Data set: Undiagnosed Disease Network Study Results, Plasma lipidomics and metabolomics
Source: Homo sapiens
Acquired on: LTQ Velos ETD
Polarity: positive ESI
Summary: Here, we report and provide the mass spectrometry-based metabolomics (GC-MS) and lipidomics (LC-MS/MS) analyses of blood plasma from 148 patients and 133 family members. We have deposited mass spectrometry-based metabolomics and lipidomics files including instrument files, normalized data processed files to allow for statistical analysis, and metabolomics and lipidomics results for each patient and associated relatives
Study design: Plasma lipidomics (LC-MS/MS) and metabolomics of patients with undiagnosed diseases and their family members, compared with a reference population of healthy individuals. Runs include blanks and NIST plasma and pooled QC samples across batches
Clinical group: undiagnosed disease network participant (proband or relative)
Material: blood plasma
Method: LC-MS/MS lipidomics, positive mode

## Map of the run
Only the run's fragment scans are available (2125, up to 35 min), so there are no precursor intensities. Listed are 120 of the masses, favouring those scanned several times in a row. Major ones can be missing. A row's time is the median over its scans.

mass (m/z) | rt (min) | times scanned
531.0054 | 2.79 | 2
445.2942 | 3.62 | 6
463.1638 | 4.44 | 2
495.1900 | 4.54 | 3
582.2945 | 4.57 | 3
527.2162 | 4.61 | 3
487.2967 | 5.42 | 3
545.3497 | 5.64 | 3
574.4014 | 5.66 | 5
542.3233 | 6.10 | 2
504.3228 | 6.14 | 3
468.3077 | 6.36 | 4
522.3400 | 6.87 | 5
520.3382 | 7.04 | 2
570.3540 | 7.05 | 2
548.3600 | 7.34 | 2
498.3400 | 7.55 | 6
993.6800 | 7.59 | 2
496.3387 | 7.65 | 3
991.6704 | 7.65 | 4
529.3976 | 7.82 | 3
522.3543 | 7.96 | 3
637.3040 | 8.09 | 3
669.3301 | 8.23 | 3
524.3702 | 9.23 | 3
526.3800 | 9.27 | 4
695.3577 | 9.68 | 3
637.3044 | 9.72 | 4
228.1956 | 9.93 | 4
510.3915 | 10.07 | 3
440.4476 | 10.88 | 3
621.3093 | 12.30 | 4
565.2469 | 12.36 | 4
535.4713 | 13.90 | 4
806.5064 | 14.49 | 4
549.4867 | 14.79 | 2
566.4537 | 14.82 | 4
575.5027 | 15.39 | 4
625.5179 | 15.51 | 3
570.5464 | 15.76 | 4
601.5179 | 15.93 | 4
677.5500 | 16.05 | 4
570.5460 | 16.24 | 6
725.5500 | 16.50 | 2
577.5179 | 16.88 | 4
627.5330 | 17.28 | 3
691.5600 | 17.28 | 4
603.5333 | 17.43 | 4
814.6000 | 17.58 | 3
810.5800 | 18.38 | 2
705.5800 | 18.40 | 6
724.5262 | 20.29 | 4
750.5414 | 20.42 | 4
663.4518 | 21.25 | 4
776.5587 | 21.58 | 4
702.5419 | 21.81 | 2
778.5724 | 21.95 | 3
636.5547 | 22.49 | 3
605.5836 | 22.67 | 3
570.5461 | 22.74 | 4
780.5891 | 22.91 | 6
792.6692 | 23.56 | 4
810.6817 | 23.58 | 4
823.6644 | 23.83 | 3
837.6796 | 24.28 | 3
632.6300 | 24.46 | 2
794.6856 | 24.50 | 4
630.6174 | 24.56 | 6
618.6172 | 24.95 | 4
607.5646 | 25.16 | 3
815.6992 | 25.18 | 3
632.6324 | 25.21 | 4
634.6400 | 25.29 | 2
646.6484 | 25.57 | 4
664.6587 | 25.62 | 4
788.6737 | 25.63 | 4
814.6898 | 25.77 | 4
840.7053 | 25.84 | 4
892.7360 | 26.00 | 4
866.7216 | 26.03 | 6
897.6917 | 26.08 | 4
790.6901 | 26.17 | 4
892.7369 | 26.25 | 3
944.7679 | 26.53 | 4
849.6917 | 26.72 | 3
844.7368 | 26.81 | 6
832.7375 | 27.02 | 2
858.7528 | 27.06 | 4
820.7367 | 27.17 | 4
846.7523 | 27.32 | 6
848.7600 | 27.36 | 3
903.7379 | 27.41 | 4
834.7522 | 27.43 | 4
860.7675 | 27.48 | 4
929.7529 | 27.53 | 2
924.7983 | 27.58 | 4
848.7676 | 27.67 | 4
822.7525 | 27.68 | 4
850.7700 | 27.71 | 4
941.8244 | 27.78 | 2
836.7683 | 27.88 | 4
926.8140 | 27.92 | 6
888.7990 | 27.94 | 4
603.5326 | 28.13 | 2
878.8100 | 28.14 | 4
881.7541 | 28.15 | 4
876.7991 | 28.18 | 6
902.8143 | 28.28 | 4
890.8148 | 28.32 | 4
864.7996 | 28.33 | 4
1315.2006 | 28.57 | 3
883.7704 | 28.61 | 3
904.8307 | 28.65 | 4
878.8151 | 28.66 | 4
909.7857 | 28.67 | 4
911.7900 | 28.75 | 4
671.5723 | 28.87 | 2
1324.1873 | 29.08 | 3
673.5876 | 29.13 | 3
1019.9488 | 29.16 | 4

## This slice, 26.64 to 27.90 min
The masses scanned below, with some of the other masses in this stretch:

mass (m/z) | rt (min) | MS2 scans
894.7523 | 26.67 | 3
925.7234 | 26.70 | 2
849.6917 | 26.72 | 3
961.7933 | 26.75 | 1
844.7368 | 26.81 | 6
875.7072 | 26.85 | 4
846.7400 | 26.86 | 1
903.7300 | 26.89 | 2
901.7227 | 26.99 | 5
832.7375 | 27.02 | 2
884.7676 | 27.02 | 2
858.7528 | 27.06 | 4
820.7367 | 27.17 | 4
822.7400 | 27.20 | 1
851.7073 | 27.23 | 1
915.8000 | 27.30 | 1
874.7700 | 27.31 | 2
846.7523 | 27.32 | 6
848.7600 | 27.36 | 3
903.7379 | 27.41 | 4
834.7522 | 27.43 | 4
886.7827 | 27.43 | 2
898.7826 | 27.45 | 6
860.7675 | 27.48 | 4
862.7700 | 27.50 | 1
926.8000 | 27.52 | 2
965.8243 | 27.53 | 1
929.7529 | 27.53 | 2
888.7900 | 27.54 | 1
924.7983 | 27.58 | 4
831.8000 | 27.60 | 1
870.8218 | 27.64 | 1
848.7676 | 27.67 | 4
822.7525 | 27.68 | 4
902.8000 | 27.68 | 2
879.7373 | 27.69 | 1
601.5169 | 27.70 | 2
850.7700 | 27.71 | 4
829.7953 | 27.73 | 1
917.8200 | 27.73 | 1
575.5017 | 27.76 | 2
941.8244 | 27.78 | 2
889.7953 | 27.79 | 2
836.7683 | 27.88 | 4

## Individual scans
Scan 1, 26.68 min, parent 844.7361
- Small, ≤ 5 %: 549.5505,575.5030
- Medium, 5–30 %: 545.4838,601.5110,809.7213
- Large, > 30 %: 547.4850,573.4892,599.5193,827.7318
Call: The ion is C53H98NO6+.

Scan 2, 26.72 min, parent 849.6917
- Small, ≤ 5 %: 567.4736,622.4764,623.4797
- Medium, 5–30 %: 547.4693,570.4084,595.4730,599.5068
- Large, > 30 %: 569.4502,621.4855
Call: The ion is C53H94NaO6+. This scan alone may not settle the call.

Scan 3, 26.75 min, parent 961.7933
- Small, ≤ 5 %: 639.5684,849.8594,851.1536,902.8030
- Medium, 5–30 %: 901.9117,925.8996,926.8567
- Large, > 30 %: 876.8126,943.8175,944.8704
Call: Ion formula probably C61H105N2O6+. This ion alone may not settle the call. Some main peaks are unassigned, so the spectrum may be mixed.

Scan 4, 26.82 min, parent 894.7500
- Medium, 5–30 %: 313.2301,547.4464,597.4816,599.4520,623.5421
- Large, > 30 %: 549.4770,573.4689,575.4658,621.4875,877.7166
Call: Ion formula probably C57H100NO6+. Confidence 0.76.
Peak assignments:
621.4875 = C41H65O4+
599.4520 = C37H61NO5+•
575.4658 = C36H63O5+
549.4770 = C34H63NO4+•

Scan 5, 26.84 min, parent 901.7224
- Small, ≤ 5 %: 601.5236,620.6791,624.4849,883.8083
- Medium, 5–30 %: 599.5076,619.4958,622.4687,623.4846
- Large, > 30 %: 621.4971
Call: The ion is C57H98NaO6+. This scan alone may not settle the call.

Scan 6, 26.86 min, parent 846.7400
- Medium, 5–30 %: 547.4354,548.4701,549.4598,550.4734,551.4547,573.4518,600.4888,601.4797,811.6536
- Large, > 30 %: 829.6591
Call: Ion formula probably C53H98NO6+. What was isolated is the M+2 isotope of that ion.

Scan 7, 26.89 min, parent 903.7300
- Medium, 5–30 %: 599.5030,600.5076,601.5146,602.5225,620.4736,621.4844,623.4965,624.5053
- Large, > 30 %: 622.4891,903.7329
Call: No annotation.

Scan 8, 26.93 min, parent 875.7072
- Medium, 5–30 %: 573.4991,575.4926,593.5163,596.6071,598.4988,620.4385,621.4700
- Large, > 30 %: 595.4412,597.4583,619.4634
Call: The ion is C55H96NaO6+. This scan alone may not settle the call.

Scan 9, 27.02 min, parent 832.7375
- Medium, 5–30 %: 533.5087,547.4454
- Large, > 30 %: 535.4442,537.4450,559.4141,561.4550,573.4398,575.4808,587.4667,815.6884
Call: Ion formula probably C52H98NO6+. Some main peaks are unassigned, so the spectrum may be mixed.

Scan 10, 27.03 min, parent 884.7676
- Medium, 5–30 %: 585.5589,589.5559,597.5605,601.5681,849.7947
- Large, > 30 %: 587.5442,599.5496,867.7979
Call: Ion formula probably C56H102NO6+.

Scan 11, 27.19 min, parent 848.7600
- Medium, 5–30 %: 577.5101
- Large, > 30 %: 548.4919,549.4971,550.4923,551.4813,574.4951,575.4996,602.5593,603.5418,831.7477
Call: Ion formula probably C53H100NO6+. What was isolated is the M+2 isotope of that ion.

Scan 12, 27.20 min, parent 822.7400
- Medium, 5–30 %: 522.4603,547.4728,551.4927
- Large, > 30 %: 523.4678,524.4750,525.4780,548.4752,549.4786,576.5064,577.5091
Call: No confident match or formula.

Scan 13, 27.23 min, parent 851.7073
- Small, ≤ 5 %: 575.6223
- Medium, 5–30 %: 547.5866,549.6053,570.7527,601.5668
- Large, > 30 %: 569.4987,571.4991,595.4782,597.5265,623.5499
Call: Ion formula probably C53H96NaO6+. This scan alone may not settle the call.

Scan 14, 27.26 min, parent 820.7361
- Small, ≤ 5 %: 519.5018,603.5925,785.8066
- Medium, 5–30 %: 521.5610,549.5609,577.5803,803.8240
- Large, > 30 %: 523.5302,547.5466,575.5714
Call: The ion is C51H98NO6+. This scan alone may not settle the call. Confidence 0.96.
Peak assignments:
549.5609 = C37H73O2+
547.5466 = C37H71O2+

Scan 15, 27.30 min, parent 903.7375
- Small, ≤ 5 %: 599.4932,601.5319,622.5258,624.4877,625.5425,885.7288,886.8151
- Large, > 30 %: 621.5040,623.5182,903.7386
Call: The ion is C57H100NaO6+. This ion alone may not settle the call.

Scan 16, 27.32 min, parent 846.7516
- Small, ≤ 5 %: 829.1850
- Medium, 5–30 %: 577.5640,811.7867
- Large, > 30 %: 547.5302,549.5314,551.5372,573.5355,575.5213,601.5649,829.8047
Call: The ion is C53H100NO6+. This scan alone may not settle the call.

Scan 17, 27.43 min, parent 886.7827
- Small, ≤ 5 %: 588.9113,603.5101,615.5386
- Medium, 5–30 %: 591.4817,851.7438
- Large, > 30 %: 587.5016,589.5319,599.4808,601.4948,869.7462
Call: Ion formula probably C56H104NO6+.

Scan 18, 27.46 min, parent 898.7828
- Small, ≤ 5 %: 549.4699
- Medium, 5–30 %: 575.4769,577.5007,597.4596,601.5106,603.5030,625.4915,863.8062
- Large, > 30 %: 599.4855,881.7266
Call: The ion is C57H104NO6+. This scan alone may not settle the call. Some main peaks are unassigned, so the spectrum may be mixed.

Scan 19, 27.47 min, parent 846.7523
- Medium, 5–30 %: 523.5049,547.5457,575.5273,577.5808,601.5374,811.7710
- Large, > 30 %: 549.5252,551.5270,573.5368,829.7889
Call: Ion formula probably C53H100NO6+. Confidence 0.85.
Peak assignments:
601.5374 = C36H73O6+
575.5273 = C37H69NO3+•
549.5252 = C36H69O3+
547.5457 = C37H71O2+

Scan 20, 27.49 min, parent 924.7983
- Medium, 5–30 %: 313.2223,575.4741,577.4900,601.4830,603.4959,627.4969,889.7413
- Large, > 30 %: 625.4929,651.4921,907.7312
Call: Ion formula probably C59H106NO6+. This scan alone may not settle the call. Some main peaks are unassigned, so the spectrum may be mixed.

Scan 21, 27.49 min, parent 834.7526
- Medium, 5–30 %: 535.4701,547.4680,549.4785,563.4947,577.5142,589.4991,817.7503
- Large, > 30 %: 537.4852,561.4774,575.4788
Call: Ion C52H100NO6+, likely [M+NH4]+ of C52H96O6; structure open.

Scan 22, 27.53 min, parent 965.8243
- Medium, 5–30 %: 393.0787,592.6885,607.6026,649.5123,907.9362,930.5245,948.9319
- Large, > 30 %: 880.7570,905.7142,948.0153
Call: Ion formula probably C61H109N2O6+. This ion alone may not settle the call.

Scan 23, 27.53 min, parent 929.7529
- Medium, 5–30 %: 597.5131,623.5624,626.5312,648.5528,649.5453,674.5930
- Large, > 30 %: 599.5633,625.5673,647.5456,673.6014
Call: The ion is C59H102NaO6+. This scan alone may not settle the call.

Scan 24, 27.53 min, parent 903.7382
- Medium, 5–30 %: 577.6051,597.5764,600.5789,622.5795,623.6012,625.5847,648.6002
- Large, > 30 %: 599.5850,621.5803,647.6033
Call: Ion formula probably C57H100NaO6+. This scan alone may not settle the call.

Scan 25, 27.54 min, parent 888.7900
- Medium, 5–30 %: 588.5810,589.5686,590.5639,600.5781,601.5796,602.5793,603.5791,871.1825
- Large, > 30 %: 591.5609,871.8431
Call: The ion is C56H104NO6+. What was isolated is the M+2 isotope of that ion.

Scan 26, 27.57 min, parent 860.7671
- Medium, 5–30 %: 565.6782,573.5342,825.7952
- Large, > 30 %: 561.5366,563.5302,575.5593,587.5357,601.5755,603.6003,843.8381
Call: Ion formula probably C54H102NO6+.

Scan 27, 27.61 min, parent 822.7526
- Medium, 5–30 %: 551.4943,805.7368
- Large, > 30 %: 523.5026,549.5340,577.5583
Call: Ion formula probably C51H100NO6+. This scan alone may not settle the call.

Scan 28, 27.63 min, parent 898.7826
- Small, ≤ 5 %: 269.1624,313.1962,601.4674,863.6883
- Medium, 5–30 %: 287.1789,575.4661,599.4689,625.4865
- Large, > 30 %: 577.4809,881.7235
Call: Ion formula probably C57H104NO6+.
Peak assignments:
599.4689 = C38H63O5+
577.4809 = C36H65O5+
575.4661 = C36H63O5+
287.1789 = C22H23+

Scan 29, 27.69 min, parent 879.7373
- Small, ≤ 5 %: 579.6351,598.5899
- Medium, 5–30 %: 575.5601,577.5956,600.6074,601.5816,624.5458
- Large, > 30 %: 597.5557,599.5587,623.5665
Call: Ion formula probably C55H100NaO6+. This scan alone may not settle the call. Confidence 0.69.
Peak assignments:
599.5587 = C37H75O5+
597.5557 = C39H74NaO2+

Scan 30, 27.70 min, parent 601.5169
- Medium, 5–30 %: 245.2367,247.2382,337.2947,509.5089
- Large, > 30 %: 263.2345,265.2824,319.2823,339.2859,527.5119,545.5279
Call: Ion formula probably C39H69O4+.

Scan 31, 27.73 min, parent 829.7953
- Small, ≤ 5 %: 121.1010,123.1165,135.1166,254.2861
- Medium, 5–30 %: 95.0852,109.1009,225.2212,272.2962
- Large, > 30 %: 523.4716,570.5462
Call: Fragments with one fitting formula: 109.1009 C8H13+, 95.0852 C7H11+.

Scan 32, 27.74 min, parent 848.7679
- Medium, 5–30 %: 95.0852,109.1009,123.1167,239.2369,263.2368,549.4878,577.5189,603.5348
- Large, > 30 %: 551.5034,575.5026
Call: Level 3: TG 50:2 | C53H98O6 | [M+NH4]+.
Peak assignments:
603.5348 = C39H71O4+
577.5189 = C37H69O4+
575.5026 = C37H67O4+
551.5034 = C35H67O4+
549.4878 = C35H65O4+
263.2368 = C18H31O+
239.2369 = C16H31O+
123.1167 = C9H15+
109.1009 = C8H13+
95.0852 = C7H11+

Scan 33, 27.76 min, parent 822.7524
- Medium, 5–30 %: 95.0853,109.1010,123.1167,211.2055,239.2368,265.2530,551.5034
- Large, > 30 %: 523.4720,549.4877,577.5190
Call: triacylglycerol; TG 48:1; C51H96O6; [M+NH4]+.
Peak assignments:
577.5190 = C37H69O4+
551.5034 = C35H67O4+
549.4877 = C35H65O4+
523.4720 = C33H63O4+
265.2530 = C18H33O+
239.2368 = C16H31O+
211.2055 = C14H27O+
123.1167 = C9H15+
109.1010 = C8H13+
95.0853 = C7H11+

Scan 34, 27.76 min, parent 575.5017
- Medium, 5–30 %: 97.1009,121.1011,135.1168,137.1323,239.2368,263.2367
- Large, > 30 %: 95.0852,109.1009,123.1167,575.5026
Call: The ion is C37H67O4+. Confidence 0.99.
Peak assignments:
575.5026 = precursor
263.2367 = C18H31O+
239.2368 = C16H31O+
137.1323 = C10H17+
135.1168 = C10H15+
123.1167 = C9H15+
121.1011 = C9H13+
109.1009 = C8H13+
97.1009 = C7H13+
95.0852 = C7H11+

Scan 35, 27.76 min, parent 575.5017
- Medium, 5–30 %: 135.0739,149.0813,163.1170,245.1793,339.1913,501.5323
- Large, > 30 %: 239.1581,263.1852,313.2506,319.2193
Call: The ion is C37H67O4+. This scan alone may not settle the call. Some main peaks are unassigned, so the spectrum may be mixed.

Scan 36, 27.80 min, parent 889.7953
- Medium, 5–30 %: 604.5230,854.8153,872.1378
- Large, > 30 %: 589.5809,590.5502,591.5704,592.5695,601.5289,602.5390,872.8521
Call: Ion formula probably C55H105N2O6+. This ion alone may not settle the call. Confidence 0.73.
Peak assignments:
602.5390 = C38H70N2O3+•
601.5289 = C38H69N2O3+
591.5704 = C39H75O3+
590.5502 = C38H72NO3+

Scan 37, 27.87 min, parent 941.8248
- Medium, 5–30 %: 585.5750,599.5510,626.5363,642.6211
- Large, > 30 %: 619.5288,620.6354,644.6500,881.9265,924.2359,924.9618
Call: Ion formula probably C59H109N2O6+. This ion alone may not settle the call.

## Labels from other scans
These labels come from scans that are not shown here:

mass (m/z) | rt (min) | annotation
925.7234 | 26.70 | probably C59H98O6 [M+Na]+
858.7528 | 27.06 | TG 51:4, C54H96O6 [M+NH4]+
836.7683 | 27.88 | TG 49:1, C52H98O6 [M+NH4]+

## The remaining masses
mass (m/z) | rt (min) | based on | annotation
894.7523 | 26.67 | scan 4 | tentatively C57H100NO6+
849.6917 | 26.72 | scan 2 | probably C53H94NaO6+
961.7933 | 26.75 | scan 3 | tentatively C61H105N2O6+ (the spectrum may be mixed)
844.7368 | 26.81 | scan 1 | probably C53H98NO6+
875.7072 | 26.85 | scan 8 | probably C55H96NaO6+
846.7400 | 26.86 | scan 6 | perhaps an isotope peak of C53H98NO6+
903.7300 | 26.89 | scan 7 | not assigned
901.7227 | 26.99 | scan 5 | probably C57H98NaO6+
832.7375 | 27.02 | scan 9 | tentatively C52H98NO6+ (the spectrum may be mixed)
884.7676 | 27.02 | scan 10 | tentatively C56H102NO6+
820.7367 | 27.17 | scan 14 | probably C51H98NO6+
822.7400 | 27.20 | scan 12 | not assigned
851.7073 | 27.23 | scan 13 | tentatively C53H96NaO6+
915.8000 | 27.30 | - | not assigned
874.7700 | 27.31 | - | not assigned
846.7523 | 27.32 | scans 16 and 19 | probably C53H100NO6+
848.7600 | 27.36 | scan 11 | perhaps an isotope peak of C53H100NO6+
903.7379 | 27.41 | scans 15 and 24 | probably C57H100NaO6+
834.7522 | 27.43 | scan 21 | probably C52H96O6 [M+NH4]+
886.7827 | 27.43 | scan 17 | tentatively C56H104NO6+
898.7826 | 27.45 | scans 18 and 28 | probably C57H104NO6+ (the spectrum may be mixed)
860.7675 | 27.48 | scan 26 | tentatively C54H102NO6+
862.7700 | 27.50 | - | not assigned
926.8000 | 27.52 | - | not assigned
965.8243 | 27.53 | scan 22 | tentatively C61H109N2O6+
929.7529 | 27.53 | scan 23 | probably C59H102NaO6+
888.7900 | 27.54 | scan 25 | perhaps an isotope peak of C56H104NO6+
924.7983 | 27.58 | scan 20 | tentatively C59H106NO6+ (the spectrum may be mixed)
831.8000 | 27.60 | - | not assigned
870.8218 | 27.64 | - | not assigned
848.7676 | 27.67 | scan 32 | TG 50:2, C53H98O6 [M+NH4]+
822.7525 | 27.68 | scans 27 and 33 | TG 48:1, C51H96O6 [M+NH4]+
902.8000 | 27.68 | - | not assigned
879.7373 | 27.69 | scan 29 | tentatively C55H100NaO6+
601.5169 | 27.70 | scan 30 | tentatively C39H69O4+
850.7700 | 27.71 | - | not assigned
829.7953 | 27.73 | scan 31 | not assigned
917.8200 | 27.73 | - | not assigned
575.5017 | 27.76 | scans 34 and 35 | C37H67O4+
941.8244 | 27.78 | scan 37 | tentatively C59H109N2O6+
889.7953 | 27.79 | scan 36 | tentatively C55H105N2O6+